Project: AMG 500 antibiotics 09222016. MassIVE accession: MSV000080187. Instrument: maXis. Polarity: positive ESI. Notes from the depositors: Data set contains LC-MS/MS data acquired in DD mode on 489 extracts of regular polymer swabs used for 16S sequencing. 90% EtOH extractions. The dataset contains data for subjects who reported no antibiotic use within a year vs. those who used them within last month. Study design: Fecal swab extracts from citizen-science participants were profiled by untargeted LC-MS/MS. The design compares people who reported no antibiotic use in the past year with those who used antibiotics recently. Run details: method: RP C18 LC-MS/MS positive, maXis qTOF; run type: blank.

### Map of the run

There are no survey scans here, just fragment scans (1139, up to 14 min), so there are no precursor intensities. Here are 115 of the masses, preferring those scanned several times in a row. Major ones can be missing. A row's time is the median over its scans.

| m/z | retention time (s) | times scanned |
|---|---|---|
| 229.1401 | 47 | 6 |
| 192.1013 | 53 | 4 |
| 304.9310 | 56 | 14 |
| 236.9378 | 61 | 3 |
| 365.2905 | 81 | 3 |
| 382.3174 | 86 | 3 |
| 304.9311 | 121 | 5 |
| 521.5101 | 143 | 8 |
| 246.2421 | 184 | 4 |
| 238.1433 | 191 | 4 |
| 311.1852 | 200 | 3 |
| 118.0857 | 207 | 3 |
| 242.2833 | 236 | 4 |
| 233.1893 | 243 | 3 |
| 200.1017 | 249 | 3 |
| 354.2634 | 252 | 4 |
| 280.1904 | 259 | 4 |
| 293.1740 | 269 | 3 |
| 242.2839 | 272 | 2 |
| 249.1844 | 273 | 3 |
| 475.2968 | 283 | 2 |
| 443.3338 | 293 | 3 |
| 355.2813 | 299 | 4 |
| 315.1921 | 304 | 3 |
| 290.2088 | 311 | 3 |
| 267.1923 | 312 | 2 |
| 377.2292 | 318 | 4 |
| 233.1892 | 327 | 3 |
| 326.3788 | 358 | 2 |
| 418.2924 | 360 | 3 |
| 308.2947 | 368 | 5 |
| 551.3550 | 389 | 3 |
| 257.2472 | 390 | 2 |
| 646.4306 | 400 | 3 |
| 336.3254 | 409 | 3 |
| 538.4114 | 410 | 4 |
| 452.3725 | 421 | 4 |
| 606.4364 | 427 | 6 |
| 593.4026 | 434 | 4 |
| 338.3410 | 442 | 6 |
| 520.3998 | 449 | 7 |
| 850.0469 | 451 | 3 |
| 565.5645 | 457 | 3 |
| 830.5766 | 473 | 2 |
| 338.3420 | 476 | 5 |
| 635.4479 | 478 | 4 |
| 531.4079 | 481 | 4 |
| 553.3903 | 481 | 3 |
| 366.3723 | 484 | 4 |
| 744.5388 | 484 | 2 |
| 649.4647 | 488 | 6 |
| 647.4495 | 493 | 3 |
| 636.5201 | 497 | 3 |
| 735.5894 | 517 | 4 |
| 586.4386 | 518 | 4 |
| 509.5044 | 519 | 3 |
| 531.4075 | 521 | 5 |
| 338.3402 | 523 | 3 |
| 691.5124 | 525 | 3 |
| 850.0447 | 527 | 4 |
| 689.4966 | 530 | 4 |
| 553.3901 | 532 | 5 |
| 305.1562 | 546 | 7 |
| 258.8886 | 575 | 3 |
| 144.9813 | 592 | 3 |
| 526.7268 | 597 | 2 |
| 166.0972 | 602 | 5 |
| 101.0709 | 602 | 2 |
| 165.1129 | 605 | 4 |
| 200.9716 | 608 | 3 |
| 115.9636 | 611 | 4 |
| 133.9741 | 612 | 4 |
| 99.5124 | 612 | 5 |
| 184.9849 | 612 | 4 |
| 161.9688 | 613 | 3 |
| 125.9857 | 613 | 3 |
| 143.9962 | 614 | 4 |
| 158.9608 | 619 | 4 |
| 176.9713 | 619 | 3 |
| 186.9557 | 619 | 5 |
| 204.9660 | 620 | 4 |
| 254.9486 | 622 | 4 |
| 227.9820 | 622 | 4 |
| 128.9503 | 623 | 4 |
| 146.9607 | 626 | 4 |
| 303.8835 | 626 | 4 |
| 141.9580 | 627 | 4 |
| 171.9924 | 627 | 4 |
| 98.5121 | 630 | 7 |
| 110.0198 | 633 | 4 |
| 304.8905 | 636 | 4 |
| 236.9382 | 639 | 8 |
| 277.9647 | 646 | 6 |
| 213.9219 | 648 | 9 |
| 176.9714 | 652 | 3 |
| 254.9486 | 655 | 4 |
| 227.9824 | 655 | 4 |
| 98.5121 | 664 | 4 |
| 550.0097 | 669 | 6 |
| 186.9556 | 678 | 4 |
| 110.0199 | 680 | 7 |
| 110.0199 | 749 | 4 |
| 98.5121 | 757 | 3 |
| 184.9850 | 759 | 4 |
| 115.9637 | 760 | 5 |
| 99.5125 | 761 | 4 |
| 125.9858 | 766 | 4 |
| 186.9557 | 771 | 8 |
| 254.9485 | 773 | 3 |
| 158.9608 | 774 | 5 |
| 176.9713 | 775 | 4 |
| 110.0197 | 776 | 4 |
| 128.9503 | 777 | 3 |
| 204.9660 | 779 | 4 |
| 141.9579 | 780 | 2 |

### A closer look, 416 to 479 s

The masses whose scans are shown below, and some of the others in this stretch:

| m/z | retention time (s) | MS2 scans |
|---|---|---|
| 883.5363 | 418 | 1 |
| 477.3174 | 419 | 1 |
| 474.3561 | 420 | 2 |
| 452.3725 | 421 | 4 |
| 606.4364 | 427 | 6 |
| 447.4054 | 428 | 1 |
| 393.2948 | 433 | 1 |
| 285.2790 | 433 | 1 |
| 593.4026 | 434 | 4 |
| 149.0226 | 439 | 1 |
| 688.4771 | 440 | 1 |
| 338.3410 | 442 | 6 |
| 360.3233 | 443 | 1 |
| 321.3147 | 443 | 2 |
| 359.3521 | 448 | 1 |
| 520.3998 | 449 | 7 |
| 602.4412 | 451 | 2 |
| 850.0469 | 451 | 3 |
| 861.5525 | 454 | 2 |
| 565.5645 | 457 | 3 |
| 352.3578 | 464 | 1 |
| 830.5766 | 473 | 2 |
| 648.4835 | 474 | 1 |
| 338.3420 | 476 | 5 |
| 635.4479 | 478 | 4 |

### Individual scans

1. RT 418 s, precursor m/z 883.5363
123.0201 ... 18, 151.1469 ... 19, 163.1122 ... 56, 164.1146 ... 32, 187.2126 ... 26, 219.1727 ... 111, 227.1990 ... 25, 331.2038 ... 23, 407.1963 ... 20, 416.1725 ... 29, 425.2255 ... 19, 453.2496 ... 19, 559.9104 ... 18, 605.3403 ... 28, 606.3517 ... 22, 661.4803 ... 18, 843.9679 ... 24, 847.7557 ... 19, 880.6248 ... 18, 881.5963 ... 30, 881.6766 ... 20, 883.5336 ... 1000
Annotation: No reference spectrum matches. No formula scored well.

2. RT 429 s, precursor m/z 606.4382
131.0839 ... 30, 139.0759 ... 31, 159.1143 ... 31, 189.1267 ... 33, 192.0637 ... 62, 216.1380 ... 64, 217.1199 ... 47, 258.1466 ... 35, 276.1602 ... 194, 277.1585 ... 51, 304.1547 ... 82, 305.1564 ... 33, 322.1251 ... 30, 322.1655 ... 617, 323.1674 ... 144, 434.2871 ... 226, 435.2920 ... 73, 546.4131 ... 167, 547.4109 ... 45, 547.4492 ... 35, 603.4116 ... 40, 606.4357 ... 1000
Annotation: Tentative composition C35H60NO7+. A better scan would help confirm this.

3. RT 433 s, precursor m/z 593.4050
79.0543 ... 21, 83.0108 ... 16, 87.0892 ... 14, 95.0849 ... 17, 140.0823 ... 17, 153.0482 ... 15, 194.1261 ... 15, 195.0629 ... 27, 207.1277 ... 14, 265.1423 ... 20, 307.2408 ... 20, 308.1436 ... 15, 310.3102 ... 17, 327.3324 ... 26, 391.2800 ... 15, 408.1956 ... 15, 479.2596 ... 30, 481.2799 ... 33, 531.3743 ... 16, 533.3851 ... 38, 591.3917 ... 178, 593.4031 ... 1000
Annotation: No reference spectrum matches. No formula scored well. Losses from the precursor: C2H4O2 to 533.3851.

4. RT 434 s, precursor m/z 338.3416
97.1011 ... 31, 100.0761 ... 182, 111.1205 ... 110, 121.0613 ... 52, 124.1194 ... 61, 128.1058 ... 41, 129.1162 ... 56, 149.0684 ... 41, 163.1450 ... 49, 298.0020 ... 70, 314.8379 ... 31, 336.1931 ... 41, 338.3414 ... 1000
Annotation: Peaks explained: 100.0761 C5H10NO+, 97.1011 C7H13+. C22H44NO+; most likely C22H43NO as [M+H]+. No structure assigned.

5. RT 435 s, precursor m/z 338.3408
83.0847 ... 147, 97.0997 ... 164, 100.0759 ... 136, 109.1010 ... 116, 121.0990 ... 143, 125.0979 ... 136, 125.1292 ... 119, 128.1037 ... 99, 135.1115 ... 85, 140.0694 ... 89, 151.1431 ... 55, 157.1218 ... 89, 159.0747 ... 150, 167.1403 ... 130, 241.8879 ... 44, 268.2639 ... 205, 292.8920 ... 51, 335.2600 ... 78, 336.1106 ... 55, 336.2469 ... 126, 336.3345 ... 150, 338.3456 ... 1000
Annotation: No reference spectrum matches. No formula scored well.

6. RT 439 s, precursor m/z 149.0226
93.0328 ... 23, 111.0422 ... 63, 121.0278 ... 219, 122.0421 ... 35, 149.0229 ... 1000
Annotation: Peaks explained: 121.0278 C7H5O2+, 93.0328 C6H5O+. The ion is C8H5O3+.

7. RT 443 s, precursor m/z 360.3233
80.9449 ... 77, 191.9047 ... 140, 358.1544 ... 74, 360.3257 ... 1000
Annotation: Comes out with scan 4, and the two masses fit one molecule, C22H43NO, as [M+H]+ there and [M+Na]+ here. So this ion is probably C22H43NNaO+.

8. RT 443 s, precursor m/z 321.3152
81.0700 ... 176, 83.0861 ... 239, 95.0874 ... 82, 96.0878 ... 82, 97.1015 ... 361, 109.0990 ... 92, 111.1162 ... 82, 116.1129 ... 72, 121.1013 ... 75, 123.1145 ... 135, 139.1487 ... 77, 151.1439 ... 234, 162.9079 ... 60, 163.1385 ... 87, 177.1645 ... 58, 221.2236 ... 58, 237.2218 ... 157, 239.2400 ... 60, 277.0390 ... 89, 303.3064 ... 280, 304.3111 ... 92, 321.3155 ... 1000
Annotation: Elutes with scan 4, and the two masses fit one molecule, C22H43NO, as [M+H]+ there and [M+H-NH3]+ here. That would make the ion C22H41O+.

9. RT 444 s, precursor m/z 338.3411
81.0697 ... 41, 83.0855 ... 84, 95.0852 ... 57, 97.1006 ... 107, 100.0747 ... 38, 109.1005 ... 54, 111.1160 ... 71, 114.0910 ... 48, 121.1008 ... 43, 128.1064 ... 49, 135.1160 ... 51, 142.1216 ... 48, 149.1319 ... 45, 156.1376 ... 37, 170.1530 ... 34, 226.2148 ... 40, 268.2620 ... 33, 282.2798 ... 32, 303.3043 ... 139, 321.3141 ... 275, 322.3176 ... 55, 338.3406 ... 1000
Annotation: Peaks explained: 321.3141 C22H41O+, 303.3043 C22H39+, 111.1160 C8H15+, 97.1006 C7H13+, 95.0852 C7H11+, 83.0855 C6H11+. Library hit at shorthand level: FA 22:1 amide | C22H43NO | [M+H]+. Compound class: fatty acid amide.

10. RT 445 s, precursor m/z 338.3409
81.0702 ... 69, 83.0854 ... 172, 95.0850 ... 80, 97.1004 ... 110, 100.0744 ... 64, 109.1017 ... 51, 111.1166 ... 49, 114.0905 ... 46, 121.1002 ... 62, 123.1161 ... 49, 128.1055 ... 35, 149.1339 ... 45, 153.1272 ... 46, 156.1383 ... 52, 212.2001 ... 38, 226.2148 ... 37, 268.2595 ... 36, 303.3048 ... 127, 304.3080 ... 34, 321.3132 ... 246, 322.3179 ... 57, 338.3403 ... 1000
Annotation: Assigned ions: 321.3132 C22H41O+, 303.3048 C22H39+, 97.1004 C7H13+, 95.0850 C7H11+, 83.0854 C6H11+, 81.0702 C6H9+. C22H44NO+; most likely C22H43NO as [M+H]+. No structure assigned. Class: Fatty Acyls.

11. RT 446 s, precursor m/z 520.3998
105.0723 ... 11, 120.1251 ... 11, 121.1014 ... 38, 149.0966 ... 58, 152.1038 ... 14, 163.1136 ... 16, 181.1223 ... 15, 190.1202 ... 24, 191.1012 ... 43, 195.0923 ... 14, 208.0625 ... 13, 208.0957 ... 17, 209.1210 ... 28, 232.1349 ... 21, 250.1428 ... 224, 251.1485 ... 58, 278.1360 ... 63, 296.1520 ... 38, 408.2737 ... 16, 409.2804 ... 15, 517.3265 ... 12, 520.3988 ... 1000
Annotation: Tentative composition C31H54NO5+. A better scan would help confirm this.

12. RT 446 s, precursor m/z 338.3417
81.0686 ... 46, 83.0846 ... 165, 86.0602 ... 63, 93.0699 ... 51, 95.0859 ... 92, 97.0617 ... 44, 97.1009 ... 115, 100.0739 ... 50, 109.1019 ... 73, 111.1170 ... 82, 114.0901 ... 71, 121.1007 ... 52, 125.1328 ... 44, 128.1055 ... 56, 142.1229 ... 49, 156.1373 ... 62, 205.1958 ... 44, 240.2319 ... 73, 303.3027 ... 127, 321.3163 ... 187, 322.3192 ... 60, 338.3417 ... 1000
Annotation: Fragments: 321.3163 C22H41O+, 303.3027 C22H39+, 111.1170 C8H15+, 97.1009 C7H13+, 95.0859 C7H11+, 83.0846 C6H11+. Tentatively the lipid FA 22:1 amide (C22H43NO, [M+H]+).

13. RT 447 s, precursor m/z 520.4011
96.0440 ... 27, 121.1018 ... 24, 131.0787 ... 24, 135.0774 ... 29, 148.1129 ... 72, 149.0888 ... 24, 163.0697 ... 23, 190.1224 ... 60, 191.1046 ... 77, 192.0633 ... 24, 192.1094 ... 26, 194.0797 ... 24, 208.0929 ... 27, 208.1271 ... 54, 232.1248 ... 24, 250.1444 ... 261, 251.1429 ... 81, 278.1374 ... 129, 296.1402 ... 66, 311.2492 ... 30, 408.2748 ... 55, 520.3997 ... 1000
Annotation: Tentative composition C31H54NO5+. A better scan would help confirm this.

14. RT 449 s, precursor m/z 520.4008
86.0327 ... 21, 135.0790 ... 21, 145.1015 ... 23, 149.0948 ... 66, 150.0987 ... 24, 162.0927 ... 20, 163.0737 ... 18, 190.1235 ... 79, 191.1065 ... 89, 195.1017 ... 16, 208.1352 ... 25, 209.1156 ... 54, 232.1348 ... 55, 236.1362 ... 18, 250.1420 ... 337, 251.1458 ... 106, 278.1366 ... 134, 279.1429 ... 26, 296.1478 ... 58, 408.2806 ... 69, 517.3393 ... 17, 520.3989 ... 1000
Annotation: Tentative composition C31H54NO5+. A better scan would help confirm this.

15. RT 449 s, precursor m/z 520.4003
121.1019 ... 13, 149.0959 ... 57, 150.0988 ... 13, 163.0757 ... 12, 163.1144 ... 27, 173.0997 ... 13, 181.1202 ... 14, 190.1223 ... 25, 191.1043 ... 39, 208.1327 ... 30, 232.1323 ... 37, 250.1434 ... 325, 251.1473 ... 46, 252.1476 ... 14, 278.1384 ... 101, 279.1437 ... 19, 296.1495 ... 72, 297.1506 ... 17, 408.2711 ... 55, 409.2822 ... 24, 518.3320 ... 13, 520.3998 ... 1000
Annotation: Tentative composition C31H54NO5+. A better scan would help confirm this.

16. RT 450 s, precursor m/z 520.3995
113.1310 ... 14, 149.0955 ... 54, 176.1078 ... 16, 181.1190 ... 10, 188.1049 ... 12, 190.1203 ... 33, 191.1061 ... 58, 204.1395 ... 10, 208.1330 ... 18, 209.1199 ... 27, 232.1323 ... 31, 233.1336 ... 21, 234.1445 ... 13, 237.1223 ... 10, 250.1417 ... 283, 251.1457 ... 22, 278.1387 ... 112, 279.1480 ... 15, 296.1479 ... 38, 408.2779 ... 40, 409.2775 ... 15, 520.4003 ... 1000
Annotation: Tentative composition C31H54NO5+. A better scan would help confirm this.

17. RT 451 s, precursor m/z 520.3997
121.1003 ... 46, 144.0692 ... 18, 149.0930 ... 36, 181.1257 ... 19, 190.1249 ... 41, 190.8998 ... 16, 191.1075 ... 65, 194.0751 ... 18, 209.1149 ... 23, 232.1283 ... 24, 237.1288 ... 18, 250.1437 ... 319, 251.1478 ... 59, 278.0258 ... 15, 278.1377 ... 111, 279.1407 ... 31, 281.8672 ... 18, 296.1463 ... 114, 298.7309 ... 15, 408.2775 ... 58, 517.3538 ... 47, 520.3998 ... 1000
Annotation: Tentative composition C31H54NO5+. A better scan would help confirm this.

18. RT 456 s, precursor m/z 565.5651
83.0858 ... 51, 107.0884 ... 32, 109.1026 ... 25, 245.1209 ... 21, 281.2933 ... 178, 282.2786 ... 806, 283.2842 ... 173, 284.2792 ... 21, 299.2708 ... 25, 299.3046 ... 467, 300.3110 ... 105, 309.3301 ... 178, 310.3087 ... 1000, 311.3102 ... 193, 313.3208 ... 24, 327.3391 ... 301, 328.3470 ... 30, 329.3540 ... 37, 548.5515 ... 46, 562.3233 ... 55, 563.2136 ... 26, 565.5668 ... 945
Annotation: Fragments: 310.3087 C20H40NO+, 299.3046 C18H39N2O+, 282.2786 C18H36NO+, 281.2933 C18H37N2+. [M+H]+ of C36H72N2O2; probably N-[2-(hexadecanoylamino)ethyl]octadecanamide, CCCCCCCCCCCCCCCCCC(=O)NCCNC(=O)CCCCCCCCCCCCCCC or a near isomer.

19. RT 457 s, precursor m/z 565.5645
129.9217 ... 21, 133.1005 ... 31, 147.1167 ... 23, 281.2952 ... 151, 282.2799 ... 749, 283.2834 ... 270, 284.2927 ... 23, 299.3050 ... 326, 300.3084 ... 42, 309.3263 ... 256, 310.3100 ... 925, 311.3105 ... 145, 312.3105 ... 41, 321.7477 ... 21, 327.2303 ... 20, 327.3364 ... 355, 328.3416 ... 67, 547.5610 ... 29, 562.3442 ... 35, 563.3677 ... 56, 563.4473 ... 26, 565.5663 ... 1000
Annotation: Assigned ions: 310.3100 C20H40NO+, 282.2799 C18H36NO+. [M+H]+ of C36H72N2O2; probably N-[2-(hexadecanoylamino)ethyl]octadecanamide, CCCCCCCCCCCCCCCCCC(=O)NCCNC(=O)CCCCCCCCCCCCCCC or a near isomer.

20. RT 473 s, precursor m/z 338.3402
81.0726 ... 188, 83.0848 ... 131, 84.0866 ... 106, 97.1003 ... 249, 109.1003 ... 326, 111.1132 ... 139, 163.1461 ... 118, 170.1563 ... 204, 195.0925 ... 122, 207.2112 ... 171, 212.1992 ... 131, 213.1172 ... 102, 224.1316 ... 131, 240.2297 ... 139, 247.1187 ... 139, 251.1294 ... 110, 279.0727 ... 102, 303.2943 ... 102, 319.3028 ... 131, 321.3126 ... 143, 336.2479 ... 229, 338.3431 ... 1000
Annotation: The ion is C22H44NO+. A better scan would help confirm this.

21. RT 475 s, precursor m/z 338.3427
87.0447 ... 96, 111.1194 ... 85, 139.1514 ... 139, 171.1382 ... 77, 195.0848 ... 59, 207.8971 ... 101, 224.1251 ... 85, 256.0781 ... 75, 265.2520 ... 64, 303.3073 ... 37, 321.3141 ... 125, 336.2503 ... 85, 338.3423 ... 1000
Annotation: Assigned ions: 321.3141 C22H41O+, 265.2520 C18H33O+. Tentative composition C22H44NO+.

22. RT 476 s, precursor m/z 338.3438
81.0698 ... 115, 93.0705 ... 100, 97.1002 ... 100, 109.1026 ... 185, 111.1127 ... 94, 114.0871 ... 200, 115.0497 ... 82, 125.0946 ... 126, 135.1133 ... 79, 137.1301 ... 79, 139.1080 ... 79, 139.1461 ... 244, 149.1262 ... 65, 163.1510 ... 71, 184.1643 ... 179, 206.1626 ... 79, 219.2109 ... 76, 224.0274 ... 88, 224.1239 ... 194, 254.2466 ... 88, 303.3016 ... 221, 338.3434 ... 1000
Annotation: Tentative composition C22H44NO+. A better scan would help confirm this.

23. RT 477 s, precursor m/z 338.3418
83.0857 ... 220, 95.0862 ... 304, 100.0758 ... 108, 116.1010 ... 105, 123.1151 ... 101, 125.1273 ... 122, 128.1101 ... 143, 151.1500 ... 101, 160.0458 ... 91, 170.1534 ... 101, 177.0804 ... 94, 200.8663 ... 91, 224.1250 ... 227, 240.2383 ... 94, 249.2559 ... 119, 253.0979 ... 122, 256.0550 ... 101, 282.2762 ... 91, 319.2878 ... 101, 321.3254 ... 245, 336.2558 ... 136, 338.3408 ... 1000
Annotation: Peaks explained: 249.2559 C18H33+, 95.0862 C7H11+, 83.0857 C6H11+. C22H44NO+; most likely C22H43NO as [M+H]+. No structure assigned.

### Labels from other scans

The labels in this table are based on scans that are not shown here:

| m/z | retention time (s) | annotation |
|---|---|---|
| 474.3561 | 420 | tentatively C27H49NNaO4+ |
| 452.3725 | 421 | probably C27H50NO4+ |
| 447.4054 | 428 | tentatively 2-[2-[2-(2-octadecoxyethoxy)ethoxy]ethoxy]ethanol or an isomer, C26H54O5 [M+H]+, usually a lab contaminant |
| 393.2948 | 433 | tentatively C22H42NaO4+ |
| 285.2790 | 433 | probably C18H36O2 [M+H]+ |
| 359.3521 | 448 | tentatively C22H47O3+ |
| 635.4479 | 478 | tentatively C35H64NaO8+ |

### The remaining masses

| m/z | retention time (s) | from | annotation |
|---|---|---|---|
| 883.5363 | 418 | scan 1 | unknown |
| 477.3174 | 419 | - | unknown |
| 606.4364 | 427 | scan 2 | tentatively C35H60NO7+ |
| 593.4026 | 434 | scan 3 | unknown |
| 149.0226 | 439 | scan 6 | C8H5O3+ |
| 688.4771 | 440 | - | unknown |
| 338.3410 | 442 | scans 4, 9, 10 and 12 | putatively FA 22:1 amide, C22H43NO [M+H]+, usually a lab contaminant |
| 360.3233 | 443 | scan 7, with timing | probably [M+Na]+ of the molecule that gives 338.3410 (putatively FA 22:1 amide), usually a lab contaminant |
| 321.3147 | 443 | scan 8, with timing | probably [M+H-NH3]+ of the molecule that gives 338.3410 (putatively FA 22:1 amide), usually a lab contaminant |
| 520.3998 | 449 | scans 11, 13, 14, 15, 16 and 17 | tentatively C31H54NO5+ |
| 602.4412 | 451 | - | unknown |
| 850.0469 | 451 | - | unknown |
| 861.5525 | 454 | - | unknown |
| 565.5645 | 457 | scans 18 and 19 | likely N-[2-(hexadecanoylamino)ethyl]octadecanamide or an isomer, C36H72N2O2 [M+H]+, usually a lab contaminant |
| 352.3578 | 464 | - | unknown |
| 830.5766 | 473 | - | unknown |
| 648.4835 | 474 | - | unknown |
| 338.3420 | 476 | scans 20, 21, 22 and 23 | probably C22H43NO [M+H]+ |

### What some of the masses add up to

- At 442 s, 3 masses probably come from one molecule, putatively FA 22:1 amide (C22H43NO), usually a lab contaminant: 338.3410 [M+H]+, 360.3233 [M+Na]+ and 321.3147 [M+H-NH3]+.